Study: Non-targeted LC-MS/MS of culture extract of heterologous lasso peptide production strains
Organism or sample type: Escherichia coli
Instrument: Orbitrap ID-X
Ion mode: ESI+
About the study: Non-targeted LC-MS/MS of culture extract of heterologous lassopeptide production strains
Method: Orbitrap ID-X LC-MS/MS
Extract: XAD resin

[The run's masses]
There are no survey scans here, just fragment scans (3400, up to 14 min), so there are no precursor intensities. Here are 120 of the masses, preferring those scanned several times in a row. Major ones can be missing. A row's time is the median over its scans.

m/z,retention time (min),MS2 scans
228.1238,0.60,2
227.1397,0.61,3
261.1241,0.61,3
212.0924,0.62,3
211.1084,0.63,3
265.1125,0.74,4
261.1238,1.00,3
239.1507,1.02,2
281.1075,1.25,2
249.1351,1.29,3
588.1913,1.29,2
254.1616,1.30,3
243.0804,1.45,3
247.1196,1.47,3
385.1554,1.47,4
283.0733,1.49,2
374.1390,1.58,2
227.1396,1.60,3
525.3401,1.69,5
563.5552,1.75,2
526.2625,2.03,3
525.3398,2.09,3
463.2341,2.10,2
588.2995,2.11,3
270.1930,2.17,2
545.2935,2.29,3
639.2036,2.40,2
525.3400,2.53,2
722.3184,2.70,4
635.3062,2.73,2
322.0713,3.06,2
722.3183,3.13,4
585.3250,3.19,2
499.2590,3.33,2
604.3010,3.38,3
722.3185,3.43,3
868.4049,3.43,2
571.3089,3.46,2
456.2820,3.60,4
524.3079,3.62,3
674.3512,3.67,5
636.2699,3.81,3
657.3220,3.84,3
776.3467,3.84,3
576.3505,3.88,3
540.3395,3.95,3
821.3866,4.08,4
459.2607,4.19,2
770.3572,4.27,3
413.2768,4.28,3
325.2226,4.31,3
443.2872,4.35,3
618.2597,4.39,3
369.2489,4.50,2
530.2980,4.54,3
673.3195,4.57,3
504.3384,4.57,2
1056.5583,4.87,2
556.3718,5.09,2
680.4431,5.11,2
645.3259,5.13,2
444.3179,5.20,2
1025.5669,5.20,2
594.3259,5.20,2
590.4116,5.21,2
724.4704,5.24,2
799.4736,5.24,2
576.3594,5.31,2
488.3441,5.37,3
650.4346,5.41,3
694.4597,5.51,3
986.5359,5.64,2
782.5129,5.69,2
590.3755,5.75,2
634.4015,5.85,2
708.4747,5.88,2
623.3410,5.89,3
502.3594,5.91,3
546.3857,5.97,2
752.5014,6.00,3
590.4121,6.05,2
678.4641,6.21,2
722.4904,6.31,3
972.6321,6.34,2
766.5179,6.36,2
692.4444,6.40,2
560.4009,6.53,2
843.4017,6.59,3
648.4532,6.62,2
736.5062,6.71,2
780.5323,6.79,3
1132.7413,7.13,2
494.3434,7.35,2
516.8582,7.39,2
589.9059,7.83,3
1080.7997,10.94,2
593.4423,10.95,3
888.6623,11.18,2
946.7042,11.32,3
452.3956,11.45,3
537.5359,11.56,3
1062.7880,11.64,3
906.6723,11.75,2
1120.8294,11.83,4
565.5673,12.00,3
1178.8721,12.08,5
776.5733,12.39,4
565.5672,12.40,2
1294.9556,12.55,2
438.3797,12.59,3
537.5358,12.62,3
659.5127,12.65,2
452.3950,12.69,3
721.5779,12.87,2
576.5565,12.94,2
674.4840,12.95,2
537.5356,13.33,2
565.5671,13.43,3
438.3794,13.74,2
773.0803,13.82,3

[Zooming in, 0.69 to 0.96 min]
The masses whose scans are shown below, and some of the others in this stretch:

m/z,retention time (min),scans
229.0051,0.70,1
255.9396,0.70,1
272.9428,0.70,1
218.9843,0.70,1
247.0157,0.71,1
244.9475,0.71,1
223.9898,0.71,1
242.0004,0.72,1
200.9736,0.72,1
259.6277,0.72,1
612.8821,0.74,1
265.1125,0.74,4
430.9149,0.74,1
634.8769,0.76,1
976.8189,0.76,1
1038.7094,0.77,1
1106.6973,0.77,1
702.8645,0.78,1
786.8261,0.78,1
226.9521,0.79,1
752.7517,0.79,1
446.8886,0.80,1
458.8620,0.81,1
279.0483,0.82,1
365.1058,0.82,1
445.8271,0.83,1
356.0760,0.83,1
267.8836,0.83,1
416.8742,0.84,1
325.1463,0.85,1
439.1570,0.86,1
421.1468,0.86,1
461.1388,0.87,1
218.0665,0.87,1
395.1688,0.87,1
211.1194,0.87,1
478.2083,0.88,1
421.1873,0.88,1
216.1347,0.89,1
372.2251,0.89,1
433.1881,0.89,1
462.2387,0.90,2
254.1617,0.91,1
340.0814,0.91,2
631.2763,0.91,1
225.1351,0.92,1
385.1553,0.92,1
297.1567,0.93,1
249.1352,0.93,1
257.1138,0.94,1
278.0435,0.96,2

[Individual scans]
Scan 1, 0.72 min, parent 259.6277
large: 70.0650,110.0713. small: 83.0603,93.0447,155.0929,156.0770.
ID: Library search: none. No formula scored well.

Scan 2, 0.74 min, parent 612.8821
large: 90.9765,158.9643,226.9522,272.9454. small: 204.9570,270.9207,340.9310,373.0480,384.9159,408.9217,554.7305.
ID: Reads as inorganic or metal-containing ion.

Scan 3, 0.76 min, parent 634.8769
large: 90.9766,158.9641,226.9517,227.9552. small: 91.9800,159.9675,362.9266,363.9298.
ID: Reads as salt cluster ion.

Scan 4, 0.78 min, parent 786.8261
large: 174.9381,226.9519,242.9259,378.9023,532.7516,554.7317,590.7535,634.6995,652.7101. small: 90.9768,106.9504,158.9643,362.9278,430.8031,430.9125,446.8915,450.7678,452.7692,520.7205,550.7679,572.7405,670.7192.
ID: Probably not a sample metabolite as such: salt cluster ion, C11H7O18F6Na9K+. A better scan would help confirm this.

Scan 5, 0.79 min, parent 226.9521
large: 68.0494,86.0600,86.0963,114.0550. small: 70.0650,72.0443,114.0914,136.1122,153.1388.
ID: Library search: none. No formula scored well.

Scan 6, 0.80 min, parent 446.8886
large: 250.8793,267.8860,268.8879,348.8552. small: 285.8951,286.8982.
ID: Reads as inorganic or metal-containing ion.

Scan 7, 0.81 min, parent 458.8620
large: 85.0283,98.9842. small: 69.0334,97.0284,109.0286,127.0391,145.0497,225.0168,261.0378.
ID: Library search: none. No formula scored well. Fragments with one fitting formula: 145.0497 C6H9O4+, 127.0391 C6H7O3+, 97.0284 C5H5O2+, 85.0283 C4H5O2+, 69.0334 C4H5O+.

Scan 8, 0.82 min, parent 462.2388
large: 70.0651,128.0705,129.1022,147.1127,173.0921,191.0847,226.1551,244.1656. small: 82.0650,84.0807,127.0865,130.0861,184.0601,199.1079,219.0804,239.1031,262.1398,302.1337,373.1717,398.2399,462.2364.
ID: Ion C19H36N5O6S+, likely [M+H]+ of C19H35N5O6S; structure open.
Peak assignments:
- 70.0651 C4H8N+
- 82.0650 C5H8N+
- 84.0807 C5H10N+
- 127.0865 C6H11N2O+
- 128.0705 C6H10NO2+
- 129.1022 C6H13N2O+
- 130.0861 C6H12NO2+
- 147.1127 C6H15N2O2+
- 173.0921 C7H13N2O3+
- 184.0601 C8H10NO4+
- 199.1079 C9H15N2O3+
- 226.1551 C11H20N3O2+
- 239.1031 C11H15N2O4+
- 244.1656 C11H22N3O3+
- 262.1398 C10H20N3O5+
- 398.2399 C18H32N5O5+
- 462.2364 precursor
Chance of each structure for C19H35N5O6S [M+H]+:
- CC(NC(=O)C(N)CCS(C)=O)C(=O)N1CCCC1C(=O)NC(CCCCN)C(=O)O (in silico) (0.11)
- not listed (0.89)

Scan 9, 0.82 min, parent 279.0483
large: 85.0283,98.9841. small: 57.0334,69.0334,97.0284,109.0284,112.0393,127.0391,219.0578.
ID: [M+H]+ of C6H15O10P; best candidate, uncertain: O=P(O)(O)OC(O)C(O)C(O)C(O)C(O)CO.
Peak assignments:
- 57.0334 C3H5O+
- 69.0334 C4H5O+
- 85.0283 C4H5O2+
- 97.0284 C5H5O2+
- 98.9841 H4O4P+
- 109.0284 C6H5O2+
- 127.0391 C6H7O3+
Chance of each structure for C6H15O10P [M+H]+:
- O=P(O)(O)OC(O)C(O)C(O)C(O)C(O)CO (0.54)
- not listed (0.46)

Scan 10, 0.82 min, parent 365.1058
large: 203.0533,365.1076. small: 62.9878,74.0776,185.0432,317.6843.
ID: Ion C12H22NaO11+, likely [M+Na]+ of C12H22O11; structure open.
Peak assignments:
- 203.0533 C6H12NaO6+
- 365.1076 precursor

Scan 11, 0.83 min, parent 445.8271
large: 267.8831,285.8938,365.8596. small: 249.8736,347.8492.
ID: Reads as inorganic or metal-containing ion.

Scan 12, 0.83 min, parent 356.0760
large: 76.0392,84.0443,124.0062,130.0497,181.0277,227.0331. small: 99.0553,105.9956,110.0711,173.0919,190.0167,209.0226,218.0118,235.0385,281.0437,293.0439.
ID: [M+H]+ of C10H17N3O9S; probably Glutathionesulfonic acid, NC(CCC(=O)NC(CS(=O)(=O)O)C(=O)NCC(=O)O)C(=O)O or a near isomer.
Peak assignments:
- 76.0392 C2H6NO2+
- 84.0443 C4H6NO+
- 99.0553 C4H7N2O+
- 105.9956 C2H4NO2S+
- 110.0711 C5H8N3+
- 124.0062 C2H6NO3S+
- 130.0497 C5H8NO3+
- 173.0919 C7H13N2O3+
- 181.0277 C4H9N2O4S+
- 190.0167 C6H8NO4S+
- 209.0226 C5H9N2O5S+
- 218.0118 C7H8NO5S+
- 227.0331 C5H11N2O6S+
- 235.0385 C7H11N2O5S+
- 281.0437 C8H13N2O7S+
- 293.0439 C9H13N2O7S+

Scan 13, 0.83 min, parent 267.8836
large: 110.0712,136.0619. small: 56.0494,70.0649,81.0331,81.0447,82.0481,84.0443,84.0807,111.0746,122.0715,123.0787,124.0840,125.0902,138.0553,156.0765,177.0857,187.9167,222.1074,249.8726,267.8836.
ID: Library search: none. No formula scored well.

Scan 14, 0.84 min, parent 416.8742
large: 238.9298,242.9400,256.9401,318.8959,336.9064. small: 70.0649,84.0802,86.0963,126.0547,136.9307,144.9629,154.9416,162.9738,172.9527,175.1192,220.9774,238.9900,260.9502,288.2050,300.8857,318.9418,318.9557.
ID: Reads as inorganic or metal-containing ion.

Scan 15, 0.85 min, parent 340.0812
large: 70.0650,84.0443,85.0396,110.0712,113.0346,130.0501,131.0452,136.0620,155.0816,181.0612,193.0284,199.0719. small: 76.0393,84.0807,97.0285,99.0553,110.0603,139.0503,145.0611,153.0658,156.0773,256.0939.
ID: Tentatively NC(CCC(=O)NC(CS(=O)O)C(=O)NCC(=O)O)C(=O)O or a related isomer (C10H17N3O8S, [M+H]+).
Peak assignments:
- 70.0650 C4H8N+
- 76.0393 C2H6NO2+
- 84.0443 C4H6NO+
- 84.0807 C5H10N+
- 85.0396 C3H5N2O+
- 97.0285 C5H5O2+
- 99.0553 C4H7N2O+
- 110.0603 C6H8NO+
- 110.0712 C5H8N3+
- 113.0346 C4H5N2O2+
- 130.0501 C5H8NO3+
- 131.0452 C4H7N2O3+
- 139.0503 C6H7N2O2+
- 145.0611 C5H9N2O3+
- 153.0658 C7H9N2O2+
- 155.0816 C7H11N2O2+
- 156.0773 C6H10N3O2+
- 181.0612 C8H9N2O3+
- 193.0284 C5H9N2O4S+
- 199.0719 C8H11N2O4+
- 256.0939 C10H14N3O5+

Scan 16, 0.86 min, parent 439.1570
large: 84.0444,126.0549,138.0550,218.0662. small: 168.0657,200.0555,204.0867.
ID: Ion C16H27N2O12+, likely [M+H]+ of C16H26N2O12; structure open.
Peak assignments:
- 84.0444 C4H6NO+
- 126.0549 C6H8NO2+
- 138.0550 C7H8NO2+
- 168.0657 C8H10NO3+
- 200.0555 C8H10NO5+
- 204.0867 C8H14NO5+
- 218.0662 C8H12NO6+

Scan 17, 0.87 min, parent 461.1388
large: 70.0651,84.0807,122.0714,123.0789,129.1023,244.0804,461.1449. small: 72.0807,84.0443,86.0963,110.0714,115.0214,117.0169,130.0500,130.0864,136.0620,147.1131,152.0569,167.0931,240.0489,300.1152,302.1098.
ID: Elutes with scan 16, and the two masses fit one molecule, C16H26N2O12, as [M+H]+ there and [M+Na]+ here. So this ion is probably C16H26N2NaO12+.
Peak assignments:
- 70.0651 C4H8N+
- 72.0807 C4H10N+
- 84.0443 C4H6NO+
- 84.0807 C5H10N+
- 86.0963 C5H12N+
- 123.0789 C6H12NaO+
- 129.1023 C6H13N2O+
- 130.0500 C5H8NO3+
- 130.0864 C6H12NO2+
- 147.1131 C6H15N2O2+
- 240.0489 C8H11NNaO6+
- 244.0804 C8H15NNaO6+

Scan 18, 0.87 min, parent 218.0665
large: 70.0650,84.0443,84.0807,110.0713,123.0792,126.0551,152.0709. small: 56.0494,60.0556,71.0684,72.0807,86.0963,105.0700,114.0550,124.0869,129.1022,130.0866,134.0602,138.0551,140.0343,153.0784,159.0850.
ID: Ion C8H12NO6+, likely [M+H]+ of C8H11NO6; structure open.
Peak assignments:
- 56.0494 C3H6N+
- 70.0650 C4H8N+
- 72.0807 C4H10N+
- 84.0443 C4H6NO+
- 84.0807 C5H10N+
- 86.0963 C5H12N+
- 114.0550 C5H8NO2+
- 126.0551 C6H8NO2+
- 130.0866 C6H12NO2+
- 138.0551 C7H8NO2+
- 140.0343 C6H6NO3+

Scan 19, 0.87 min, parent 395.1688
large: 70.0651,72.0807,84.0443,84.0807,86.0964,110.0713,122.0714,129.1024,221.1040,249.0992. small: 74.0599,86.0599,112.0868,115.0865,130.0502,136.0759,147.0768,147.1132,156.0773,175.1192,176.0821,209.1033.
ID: Ion C16H23N6O6+, likely [M+H]+ of C16H22N6O6; structure open. Class: Polypeptides. A better scan would help confirm this.
Peak assignments:
- 70.0651 C4H8N+
- 72.0807 C4H10N+
- 74.0599 C3H8NO+
- 84.0443 C4H6NO+
- 84.0807 C5H10N+
- 86.0599 C4H8NO+
- 86.0964 C5H12N+
- 110.0713 C5H8N3+
- 112.0868 C5H10N3+
- 115.0865 C5H11N2O+
- 122.0714 C6H8N3+
- 129.1024 C6H13N2O+
- 130.0502 C5H8NO3+
- 136.0759 C8H10NO+
- 147.0768 C5H11N2O3+
- 147.1132 C6H15N2O2+
- 156.0773 C6H10N3O2+
- 175.1192 C6H15N4O2+
- 176.0821 C9H10N3O+
- 209.1033 C9H13N4O2+
- 221.1040 C10H13N4O2+
- 249.0992 C11H13N4O3+
Chance of each structure:
- NC(=O)CCC(NC(=O)C(Cc1cnc[nH]1)NC(=O)C1CCC(=O)N1)C(=O)O as [M+H]+ (in silico) (0.13)
- NC(=O)CCC(NC(=O)C(Cc1cnc[nH]1)NC(=O)C(N)CCC(=O)O)C(=O)O as [M+H-H2O]+ (0.09)
- not listed (0.78)

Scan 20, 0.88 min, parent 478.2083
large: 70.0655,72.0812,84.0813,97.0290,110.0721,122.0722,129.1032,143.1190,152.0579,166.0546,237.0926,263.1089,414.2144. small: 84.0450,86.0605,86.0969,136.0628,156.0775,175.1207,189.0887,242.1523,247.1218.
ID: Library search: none. No formula scored well. Fragments with one fitting formula: 97.0290 C5H5O2+, 86.0969 C5H12N+, 86.0605 C4H8NO+, 84.0813 C5H10N+, 84.0450 C4H6NO+, 72.0812 C4H10N+, 70.0655 C4H8N+. Often a marker: 86.0969 (leucine or isoleucine immonium), 84.0813 (lysine or pipecolate immonium), 84.0450 (glutamate or glutamine fragment); isomers are possible.

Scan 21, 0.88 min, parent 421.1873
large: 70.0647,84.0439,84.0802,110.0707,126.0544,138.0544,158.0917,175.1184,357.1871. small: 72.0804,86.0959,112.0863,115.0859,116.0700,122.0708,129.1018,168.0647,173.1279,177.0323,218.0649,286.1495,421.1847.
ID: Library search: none. No formula scored well. Fragments with one fitting formula: 122.0708 C6H8N3+, 116.0700 C5H10NO2+, 112.0863 C5H10N3+, 110.0707 C5H8N3+, 86.0959 C5H12N+, 84.0802 C5H10N+, 84.0439 C4H6NO+, 72.0804 C4H10N+, 70.0647 C4H8N+. Often a marker: 110.0707 (histidine immonium), 84.0802 (lysine or pipecolate immonium), 84.0439 (glutamate or glutamine fragment); isomers are possible.

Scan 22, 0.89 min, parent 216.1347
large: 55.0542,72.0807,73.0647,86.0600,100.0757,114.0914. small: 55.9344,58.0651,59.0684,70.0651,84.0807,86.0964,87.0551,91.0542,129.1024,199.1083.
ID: Ion C9H18N3O3+, likely [M+H]+ of C9H17N3O3; structure open.
Peak assignments:
- 55.0542 C4H7+
- 58.0651 C3H8N+
- 70.0651 C4H8N+
- 72.0807 C4H10N+
- 73.0647 C4H9O+
- 84.0807 C5H10N+
- 86.0600 C4H8NO+
- 86.0964 C5H12N+
- 87.0551 C3H7N2O+
- 91.0542 C7H7+
- 100.0757 C5H10NO+
- 114.0914 C6H12NO+
- 129.1024 C6H13N2O+
- 199.1083 C9H15N2O3+

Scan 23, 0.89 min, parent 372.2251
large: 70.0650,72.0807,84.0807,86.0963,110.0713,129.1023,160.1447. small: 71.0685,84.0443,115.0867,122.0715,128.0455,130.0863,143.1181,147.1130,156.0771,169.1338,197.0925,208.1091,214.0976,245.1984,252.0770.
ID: Ion C16H30N5O5+, likely [M+H]+ of C16H29N5O5; structure open.
Peak assignments:
- 70.0650 C4H8N+
- 72.0807 C4H10N+
- 84.0443 C4H6NO+
- 84.0807 C5H10N+
- 86.0963 C5H12N+
- 110.0713 C5H8N3+
- 115.0867 C5H11N2O+
- 122.0715 C6H8N3+
- 128.0455 C4H6N3O2+
- 129.1023 C6H13N2O+
- 130.0863 C6H12NO2+
- 143.1181 C7H15N2O+
- 147.1130 C6H15N2O2+
- 156.0771 C6H10N3O2+
- 160.1447 C7H18N3O+
- 169.1338 C9H17N2O+
- 197.0925 C9H13N2O3+
- 208.1091 C10H14N3O2+

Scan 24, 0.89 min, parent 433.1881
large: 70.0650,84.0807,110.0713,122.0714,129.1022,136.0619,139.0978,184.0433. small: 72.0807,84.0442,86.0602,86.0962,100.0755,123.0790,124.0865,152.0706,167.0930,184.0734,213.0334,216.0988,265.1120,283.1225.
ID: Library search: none. No formula scored well. Fragments with one fitting formula: 167.0930 C7H11N4O+, 152.0706 C8H10NO2+, 139.0978 C6H11N4+, 136.0619 C5H6N5+, 129.1022 C6H13N2O+, 124.0865 C6H10N3+, 122.0714 C6H8N3+, 110.0713 C5H8N3+, 100.0755 C5H10NO+, 86.0962 C5H12N+, 86.0602 C4H8NO+, 84.0807 C5H10N+, 84.0442 C4H6NO+, 72.0807 C4H10N+, 70.0650 C4H8N+. Often a marker: 136.0619 (protonated adenine), 110.0713 (histidine immonium), 84.0807 (lysine or pipecolate immonium); isomers are possible.

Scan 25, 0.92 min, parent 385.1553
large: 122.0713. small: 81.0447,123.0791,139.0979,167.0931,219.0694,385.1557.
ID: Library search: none. Ranked ion formulas (unconfirmed): C16H25N4O5S+ 0.26. Fragments with one fitting formula: 139.0979 C6H11N4+, 122.0713 C6H8N3+, 81.0447 C4H5N2+.

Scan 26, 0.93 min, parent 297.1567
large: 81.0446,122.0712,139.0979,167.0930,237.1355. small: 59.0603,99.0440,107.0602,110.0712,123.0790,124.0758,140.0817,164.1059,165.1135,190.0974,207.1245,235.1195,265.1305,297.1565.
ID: Best ion formula, uncertain: C13H21N4O4+. This ion alone may not settle the call.
Peak assignments:
- 59.0603 C2H7N2+
- 81.0446 C4H5N2+
- 99.0440 C5H7O2+
- 107.0602 C6H7N2+
- 110.0712 C5H8N3+
- 122.0712 C6H8N3+
- 123.0790 C6H9N3+•
- 139.0979 C6H11N4+
- 140.0817 C6H10N3O+
- 164.1059 C8H12N4+•
- 165.1135 C8H13N4+
- 167.0930 C7H11N4O+
- 190.0974 C10H12N3O+
- 207.1245 C10H15N4O+
- 235.1195 C11H15N4O2+
- 237.1355 C11H17N4O2+
- 265.1305 C12H17N4O3+
- 297.1565 precursor

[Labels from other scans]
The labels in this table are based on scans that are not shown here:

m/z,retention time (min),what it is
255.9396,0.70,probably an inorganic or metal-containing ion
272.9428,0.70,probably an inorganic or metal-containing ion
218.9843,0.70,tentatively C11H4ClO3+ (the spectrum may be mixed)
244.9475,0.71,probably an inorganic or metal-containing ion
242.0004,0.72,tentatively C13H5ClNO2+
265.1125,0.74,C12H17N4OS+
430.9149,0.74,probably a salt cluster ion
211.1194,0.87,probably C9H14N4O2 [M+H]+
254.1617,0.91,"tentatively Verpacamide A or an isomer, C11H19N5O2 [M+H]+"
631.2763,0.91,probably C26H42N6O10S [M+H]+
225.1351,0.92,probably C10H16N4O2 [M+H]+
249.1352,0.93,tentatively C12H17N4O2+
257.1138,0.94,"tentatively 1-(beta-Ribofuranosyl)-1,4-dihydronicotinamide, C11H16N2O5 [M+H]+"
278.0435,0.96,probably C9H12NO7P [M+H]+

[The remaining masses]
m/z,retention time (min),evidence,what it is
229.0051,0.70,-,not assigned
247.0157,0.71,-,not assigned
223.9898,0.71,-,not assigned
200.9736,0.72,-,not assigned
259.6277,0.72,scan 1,not assigned
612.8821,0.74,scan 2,probably an inorganic or metal-containing ion
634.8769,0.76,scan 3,probably a salt cluster ion
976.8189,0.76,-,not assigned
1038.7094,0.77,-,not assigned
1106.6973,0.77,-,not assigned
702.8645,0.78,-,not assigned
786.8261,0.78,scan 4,probably a salt cluster ion
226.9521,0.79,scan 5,not assigned
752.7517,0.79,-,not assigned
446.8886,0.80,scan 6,probably an inorganic or metal-containing ion
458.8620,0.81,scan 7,not assigned
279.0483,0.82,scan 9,"tentatively O=P(O)(O)OC(O)C(O)C(O)C(O)C(O)CO, C6H15O10P [M+H]+"
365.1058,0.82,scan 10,probably C12H22O11 [M+Na]+
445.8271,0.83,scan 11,probably an inorganic or metal-containing ion
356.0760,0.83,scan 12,"likely Glutathionesulfonic acid or an isomer, C10H17N3O9S [M+H]+"
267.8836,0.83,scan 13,not assigned
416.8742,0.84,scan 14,probably an inorganic or metal-containing ion
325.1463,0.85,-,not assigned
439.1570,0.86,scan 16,probably C16H26N2O12 [M+H]+
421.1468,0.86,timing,probably [M+H-H2O]+ of the molecule that gives 439.1570 (C16H26N2O12)
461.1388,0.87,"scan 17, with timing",probably [M+Na]+ of the molecule that gives 439.1570 (C16H26N2O12)
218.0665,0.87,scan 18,probably C8H11NO6 [M+H]+
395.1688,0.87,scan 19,probably C16H22N6O6 [M+H]+
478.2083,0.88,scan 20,not assigned
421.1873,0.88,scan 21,not assigned
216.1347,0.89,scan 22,probably C9H17N3O3 [M+H]+
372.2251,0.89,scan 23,probably C16H29N5O5 [M+H]+
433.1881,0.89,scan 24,not assigned
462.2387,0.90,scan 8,probably C19H35N5O6S [M+H]+
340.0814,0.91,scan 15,"tentatively NC(CCC(=O)NC(CS(=O)O)C(=O)NCC(=O)O)C(=O)O or an isomer, C10H17N3O8S [M+H]+"
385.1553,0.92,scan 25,not assigned
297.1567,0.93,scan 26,tentatively C13H21N4O4+

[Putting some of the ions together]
- At 0.86 min, 3 masses probably come from one molecule, C16H26N2O12: 439.1570 [M+H]+, 461.1388 [M+Na]+ and 421.1468 [M+H-H2O]+.